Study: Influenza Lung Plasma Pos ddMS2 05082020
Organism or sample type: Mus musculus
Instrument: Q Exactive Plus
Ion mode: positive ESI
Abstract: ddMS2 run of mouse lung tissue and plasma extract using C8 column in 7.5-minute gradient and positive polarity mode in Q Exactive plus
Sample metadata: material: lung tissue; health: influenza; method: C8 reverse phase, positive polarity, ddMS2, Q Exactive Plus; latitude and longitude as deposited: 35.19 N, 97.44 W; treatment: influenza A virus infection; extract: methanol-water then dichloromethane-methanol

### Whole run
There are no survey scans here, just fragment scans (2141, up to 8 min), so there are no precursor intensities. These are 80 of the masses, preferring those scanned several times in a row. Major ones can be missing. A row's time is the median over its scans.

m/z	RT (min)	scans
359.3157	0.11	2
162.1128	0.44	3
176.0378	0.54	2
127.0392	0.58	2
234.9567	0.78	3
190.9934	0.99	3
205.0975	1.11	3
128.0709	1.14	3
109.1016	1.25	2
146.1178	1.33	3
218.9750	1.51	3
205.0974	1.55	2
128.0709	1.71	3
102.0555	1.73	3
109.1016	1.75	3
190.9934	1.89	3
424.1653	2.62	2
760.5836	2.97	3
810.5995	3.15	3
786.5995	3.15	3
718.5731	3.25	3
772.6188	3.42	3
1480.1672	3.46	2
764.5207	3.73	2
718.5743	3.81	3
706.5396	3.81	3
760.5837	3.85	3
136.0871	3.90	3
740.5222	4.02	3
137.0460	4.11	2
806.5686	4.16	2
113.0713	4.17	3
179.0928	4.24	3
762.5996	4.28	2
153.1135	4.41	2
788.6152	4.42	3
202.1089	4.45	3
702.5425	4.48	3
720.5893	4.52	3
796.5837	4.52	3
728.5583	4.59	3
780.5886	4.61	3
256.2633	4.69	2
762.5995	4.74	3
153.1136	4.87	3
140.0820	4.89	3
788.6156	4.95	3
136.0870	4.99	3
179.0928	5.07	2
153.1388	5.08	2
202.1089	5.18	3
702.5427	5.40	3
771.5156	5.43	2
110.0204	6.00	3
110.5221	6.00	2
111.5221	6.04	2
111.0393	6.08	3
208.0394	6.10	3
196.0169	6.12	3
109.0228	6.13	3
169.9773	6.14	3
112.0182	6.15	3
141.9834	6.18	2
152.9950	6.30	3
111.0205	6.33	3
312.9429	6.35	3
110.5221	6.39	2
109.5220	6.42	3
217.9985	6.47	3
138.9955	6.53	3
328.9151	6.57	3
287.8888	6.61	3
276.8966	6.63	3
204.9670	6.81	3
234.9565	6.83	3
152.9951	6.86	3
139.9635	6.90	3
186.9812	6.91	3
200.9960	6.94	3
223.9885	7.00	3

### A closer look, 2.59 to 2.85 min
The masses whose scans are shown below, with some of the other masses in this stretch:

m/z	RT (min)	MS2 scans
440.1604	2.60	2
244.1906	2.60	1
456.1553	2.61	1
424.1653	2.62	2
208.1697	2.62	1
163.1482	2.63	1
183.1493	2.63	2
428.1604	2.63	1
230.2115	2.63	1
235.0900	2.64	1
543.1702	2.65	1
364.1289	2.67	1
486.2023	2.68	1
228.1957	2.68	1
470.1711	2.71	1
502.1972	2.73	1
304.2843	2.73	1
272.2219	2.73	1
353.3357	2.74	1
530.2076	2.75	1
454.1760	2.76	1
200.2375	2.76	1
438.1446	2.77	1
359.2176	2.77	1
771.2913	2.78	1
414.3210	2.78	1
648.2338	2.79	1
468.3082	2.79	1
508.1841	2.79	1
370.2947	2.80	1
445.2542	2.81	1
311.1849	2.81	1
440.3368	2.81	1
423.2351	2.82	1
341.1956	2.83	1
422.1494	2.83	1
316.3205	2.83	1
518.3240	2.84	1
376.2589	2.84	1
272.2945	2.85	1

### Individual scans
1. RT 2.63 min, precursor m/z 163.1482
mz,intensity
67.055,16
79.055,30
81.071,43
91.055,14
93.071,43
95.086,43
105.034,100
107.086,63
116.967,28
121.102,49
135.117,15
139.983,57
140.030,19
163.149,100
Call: Composition C12H19+; not identified further. (p = 0.99).
Annotated peaks:
- 163.149: C12H19+ (precursor)
- 135.117: C10H15+
- 121.102: C9H13+
- 107.086: C8H11+
- 95.086: C7H11+
- 93.071: C7H9+
- 91.055: C7H7+
- 81.071: C6H9+
- 79.055: C6H7+
- 67.055: C5H7+

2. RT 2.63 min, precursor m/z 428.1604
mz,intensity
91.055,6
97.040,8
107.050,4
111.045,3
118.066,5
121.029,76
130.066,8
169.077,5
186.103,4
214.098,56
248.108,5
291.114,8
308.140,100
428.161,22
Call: C25H22N3O4+; most likely C25H21N3O4 as [M+H]+. No structure assigned. (p = 0.82).
Annotated peaks:
- 428.161: C25H22N3O4+ (precursor)
- 308.140: C18H18N3O2+
- 291.114: C18H15N2O2+
- 248.108: C17H14NO+
- 214.098: C12H12N3O+
- 186.103: C11H12N3+
- 169.077: C11H9N2+
- 130.066: C9H8N+
- 121.029: C7H5O2+
- 118.066: C8H8N+
- 107.050: C7H7O+
- 97.040: C4H5N2O+
- 91.055: C7H7+

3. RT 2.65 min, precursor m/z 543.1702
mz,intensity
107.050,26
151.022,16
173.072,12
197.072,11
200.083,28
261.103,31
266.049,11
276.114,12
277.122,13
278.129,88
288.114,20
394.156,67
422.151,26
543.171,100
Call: Tentatively Benznidazole, O=C(Cn1ccnc1[N+](=O)[O-])NCc1ccccc1 (C12H12N4O3, [2M+Na]+). Another ion of the same compound would help confirm this. (p = 0.54).
Annotated peaks:
- 543.171: C24H24N8NaO6+ (precursor)
- 200.083: C11H10N3O+
- 197.072: C12H9N2O+
- 173.072: C10H9N2O+
- 107.050: C7H7O+

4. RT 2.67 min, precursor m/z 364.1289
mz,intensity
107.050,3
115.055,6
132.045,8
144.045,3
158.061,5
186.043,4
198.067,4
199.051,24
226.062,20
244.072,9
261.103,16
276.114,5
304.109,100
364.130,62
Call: C20H18N3O4+; most likely C20H17N3O4 as [M+H]+. No structure assigned. A better scan would help confirm this. (p = 0.72).
Annotated peaks:
- 364.130: C20H18N3O4+ (precursor)
- 304.109: C18H14N3O2+
- 276.114: C17H14N3O+
- 261.103: C17H13N2O+
- 244.072: C12H10N3O3+
- 226.062: C12H8N3O2+
- 199.051: C11H7N2O2+
- 158.061: C10H8NO+
- 132.045: C8H6NO+
- 115.055: C9H7+

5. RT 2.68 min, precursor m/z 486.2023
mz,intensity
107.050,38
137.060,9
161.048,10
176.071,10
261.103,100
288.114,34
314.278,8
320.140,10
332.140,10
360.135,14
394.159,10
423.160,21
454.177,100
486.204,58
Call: Tentative composition C28H28N3O5+. (p = 0.69).
Candidates for C28H27N3O5 [M+H]+, with the chance of each:
- COC(c1ccc(O)cc1)C1(OC)N=C2C(Cc3ccccc3)=NC(c3ccc(O)cc3)=CN2C1O (in silico): 0.14
- not listed: 0.86
Annotated peaks:
- 486.204: C28H28N3O5+ (precursor)
- 454.177: C27H24N3O4+
- 360.135: C21H18N3O3+
- 332.140: C17H20N2O5+•
- 320.140: C19H18N3O2+
- 288.114: C18H14N3O+
- 261.103: C17H13N2O+
- 176.071: C10H10NO2+
- 161.048: C9H7NO2+•
- 137.060: C8H9O2+
- 107.050: C7H7O+

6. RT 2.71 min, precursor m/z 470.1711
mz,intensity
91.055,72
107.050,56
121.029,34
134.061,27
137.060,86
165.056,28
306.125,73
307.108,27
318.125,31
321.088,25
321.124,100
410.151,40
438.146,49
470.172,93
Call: Composition C27H24N3O5+; not identified further. (p = 0.95).
Candidates for C27H23N3O5 [M+H]+, with the chance of each:
- COC(c1ccc(O)cc1)C1(O)N=C2C(Cc3ccccc3)=NC(c3ccc(O)cc3)=CN2C1=O (in silico): 0.15
- COOC1(Cc2ccc(O)cc2)N=C2C(Cc3ccccc3)=NC(c3ccc(O)cc3)=CN2C1=O: 0.03
- not listed: 0.82
Annotated peaks:
- 470.172: C27H24N3O5+ (precursor)
- 438.146: C26H20N3O4+
- 410.151: C25H20N3O3+
- 321.088: C18H13N2O4+
- 318.125: C19H16N3O2+
- 306.125: C18H16N3O2+
- 165.056: C9H9O3+
- 137.060: C8H9O2+
- 134.061: C8H8NO+
- 121.029: C7H5O2+
- 107.050: C7H7O+
- 91.055: C7H7+

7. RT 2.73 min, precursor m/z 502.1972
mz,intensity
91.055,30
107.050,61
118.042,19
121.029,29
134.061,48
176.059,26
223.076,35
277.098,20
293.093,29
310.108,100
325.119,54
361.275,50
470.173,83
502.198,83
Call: C28H28N3O6+; most likely C28H27N3O6 as [M+H]+. No structure assigned. A better scan would help confirm this. (p = 0.81).
Annotated peaks:
- 502.198: C28H28N3O6+ (precursor)
- 470.173: C27H24N3O5+
- 310.108: C18H16NO4+
- 293.093: C17H13N2O3+
- 277.098: C17H13N2O2+
- 223.076: C15H11O2+
- 176.059: C9H8N2O2+•
- 134.061: C8H8NO+
- 121.029: C7H5O2+
- 118.042: C8H6O+•
- 107.050: C7H7O+
- 91.055: C7H7+

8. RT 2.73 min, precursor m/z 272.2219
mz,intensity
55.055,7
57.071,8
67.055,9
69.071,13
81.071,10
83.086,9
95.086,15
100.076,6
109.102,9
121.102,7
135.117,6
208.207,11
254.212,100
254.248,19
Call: [M+H]+ of C15H29NO3; a weak lead is Gly-C13:0, CCCCCCCCCCCCC(=O)NCC(=O)O or something close to it. (p = 0.54).
Annotated peaks:
- 254.212: C15H28NO2+
- 208.207: C14H26N+
- 135.117: C10H15+
- 121.102: C9H13+
- 109.102: C8H13+
- 100.076: C5H10NO+
- 95.086: C7H11+
- 83.086: C6H11+
- 81.071: C6H9+
- 69.071: C5H9+
- 67.055: C5H7+
- 57.071: C4H9+
- 55.055: C4H7+

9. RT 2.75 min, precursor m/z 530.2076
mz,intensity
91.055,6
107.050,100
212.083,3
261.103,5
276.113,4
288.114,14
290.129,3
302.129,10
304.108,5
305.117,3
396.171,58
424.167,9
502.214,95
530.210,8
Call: Low-mass fragments fit 107.050 C7H7O+, 91.055 C7H7+.

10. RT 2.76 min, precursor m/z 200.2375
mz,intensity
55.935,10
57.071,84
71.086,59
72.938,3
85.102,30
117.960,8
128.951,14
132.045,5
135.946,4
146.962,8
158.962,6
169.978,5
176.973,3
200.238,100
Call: Composition C13H30N+; not identified further. A better scan would help confirm this. (p = 0.96).
Annotated peaks:
- 200.238: C13H30N+ (precursor)
- 85.102: C6H13+
- 71.086: C5H11+
- 57.071: C4H9+

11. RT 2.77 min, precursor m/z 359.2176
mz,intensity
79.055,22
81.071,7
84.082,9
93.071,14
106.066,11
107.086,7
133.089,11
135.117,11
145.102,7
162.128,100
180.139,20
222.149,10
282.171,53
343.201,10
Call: C17H31N2O6+; most likely C17H27NO6 as [M+NH4]+. No structure assigned. (p = 0.75).
Annotated peaks:
- 282.171: C15H24NO4+
- 222.149: C13H20NO2+
- 180.139: C11H18NO+
- 162.128: C11H16N+
- 145.102: C11H13+
- 135.117: C10H15+
- 133.089: C9H11N+•
- 107.086: C8H11+
- 106.066: C7H8N+
- 93.071: C7H9+
- 84.082: C5H10N+
- 81.071: C6H9+
- 79.055: C6H7+

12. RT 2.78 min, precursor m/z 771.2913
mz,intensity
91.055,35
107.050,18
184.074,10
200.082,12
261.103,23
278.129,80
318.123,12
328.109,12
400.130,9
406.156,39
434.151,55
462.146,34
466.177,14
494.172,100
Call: Low-mass fragments fit 107.050 C7H7O+, 91.055 C7H7+. Commonly read as 91.055 (benzyl or tropylium), though other structures fit.

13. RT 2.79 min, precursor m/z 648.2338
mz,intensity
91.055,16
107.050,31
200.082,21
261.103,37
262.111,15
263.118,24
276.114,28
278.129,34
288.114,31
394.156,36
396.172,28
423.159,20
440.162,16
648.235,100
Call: Low-mass fragments fit 107.050 C7H7O+, 91.055 C7H7+. Commonly read as 91.055 (benzyl or tropylium), though other structures fit. Candidate ion formulas, none certain: C37H34N3O8+, score 0.10.

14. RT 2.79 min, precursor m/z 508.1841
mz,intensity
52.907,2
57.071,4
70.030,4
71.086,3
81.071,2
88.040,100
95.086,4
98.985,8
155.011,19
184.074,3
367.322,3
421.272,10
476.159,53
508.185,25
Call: C28H27N3NaO5+; most likely C28H27N3O5 as [M+Na]+. No structure assigned. Another ion of the same compound would help confirm this. (p = 0.87).
Annotated peaks:
- 508.185: C28H27N3NaO5+ (precursor)
- 476.159: C27H23N3NaO4+
- 95.086: C7H11+
- 88.040: C3H6NO2+
- 70.030: C3H4NO+

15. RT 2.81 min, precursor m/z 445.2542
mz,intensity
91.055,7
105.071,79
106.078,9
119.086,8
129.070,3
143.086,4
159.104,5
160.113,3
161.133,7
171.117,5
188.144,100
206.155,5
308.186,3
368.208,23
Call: Low-mass fragments fit 161.133 C12H17+, 119.086 C9H11+, 105.071 C8H9+, 91.055 C7H7+. Candidate ion formulas, none certain: C21H37N2O8+, score 0.44.

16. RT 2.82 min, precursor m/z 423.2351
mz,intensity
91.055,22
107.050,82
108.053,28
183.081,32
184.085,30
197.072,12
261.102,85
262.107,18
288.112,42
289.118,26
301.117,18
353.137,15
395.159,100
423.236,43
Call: Composition C21H36NaO7+; not identified further. Another ion of the same compound would help confirm this.

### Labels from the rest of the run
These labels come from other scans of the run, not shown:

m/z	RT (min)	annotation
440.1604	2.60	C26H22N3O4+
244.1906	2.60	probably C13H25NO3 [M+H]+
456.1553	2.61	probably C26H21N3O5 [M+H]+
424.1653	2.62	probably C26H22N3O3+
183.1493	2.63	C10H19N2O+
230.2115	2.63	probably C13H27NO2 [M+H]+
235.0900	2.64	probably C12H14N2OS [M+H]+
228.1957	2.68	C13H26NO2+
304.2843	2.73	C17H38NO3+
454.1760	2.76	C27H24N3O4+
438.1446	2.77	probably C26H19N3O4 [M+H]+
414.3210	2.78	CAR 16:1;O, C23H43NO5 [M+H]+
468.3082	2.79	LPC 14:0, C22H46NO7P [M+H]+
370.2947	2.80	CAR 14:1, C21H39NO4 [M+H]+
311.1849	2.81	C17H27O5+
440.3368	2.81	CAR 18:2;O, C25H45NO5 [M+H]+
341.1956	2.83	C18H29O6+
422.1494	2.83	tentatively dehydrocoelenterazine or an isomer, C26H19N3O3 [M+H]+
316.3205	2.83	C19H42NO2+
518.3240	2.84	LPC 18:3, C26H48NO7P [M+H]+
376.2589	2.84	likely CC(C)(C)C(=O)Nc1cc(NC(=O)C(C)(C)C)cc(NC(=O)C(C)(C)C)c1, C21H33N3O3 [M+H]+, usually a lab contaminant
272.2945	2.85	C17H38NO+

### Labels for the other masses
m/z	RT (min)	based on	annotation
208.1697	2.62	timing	probably [M+H-2H2O]+ of the molecule that gives 244.1906 (C13H25NO3)
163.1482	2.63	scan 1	C12H19+
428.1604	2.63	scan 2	probably C25H21N3O4 [M+H]+
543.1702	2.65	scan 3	tentatively Benznidazole, C12H12N4O3 [2M+Na]+
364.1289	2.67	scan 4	probably C20H17N3O4 [M+H]+
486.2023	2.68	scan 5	tentatively C28H28N3O5+
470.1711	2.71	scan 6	C27H24N3O5+
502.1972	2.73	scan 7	probably C28H27N3O6 [M+H]+
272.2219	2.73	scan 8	tentatively Gly-C13:0 or an isomer, C15H29NO3 [M+H]+
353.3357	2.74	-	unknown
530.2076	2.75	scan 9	unknown
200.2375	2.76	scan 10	probably C13H30N+
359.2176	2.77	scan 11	probably C17H27NO6 [M+NH4]+
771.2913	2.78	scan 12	unknown
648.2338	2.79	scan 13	unknown
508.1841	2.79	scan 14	probably C28H27N3O5 [M+Na]+
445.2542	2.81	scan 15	unknown
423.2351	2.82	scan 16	probably C21H36NaO7+

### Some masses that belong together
- At 2.60 min, 2 masses probably come from one molecule, C13H25NO3: 244.1906 [M+H]+ and 208.1697 [M+H-2H2O]+.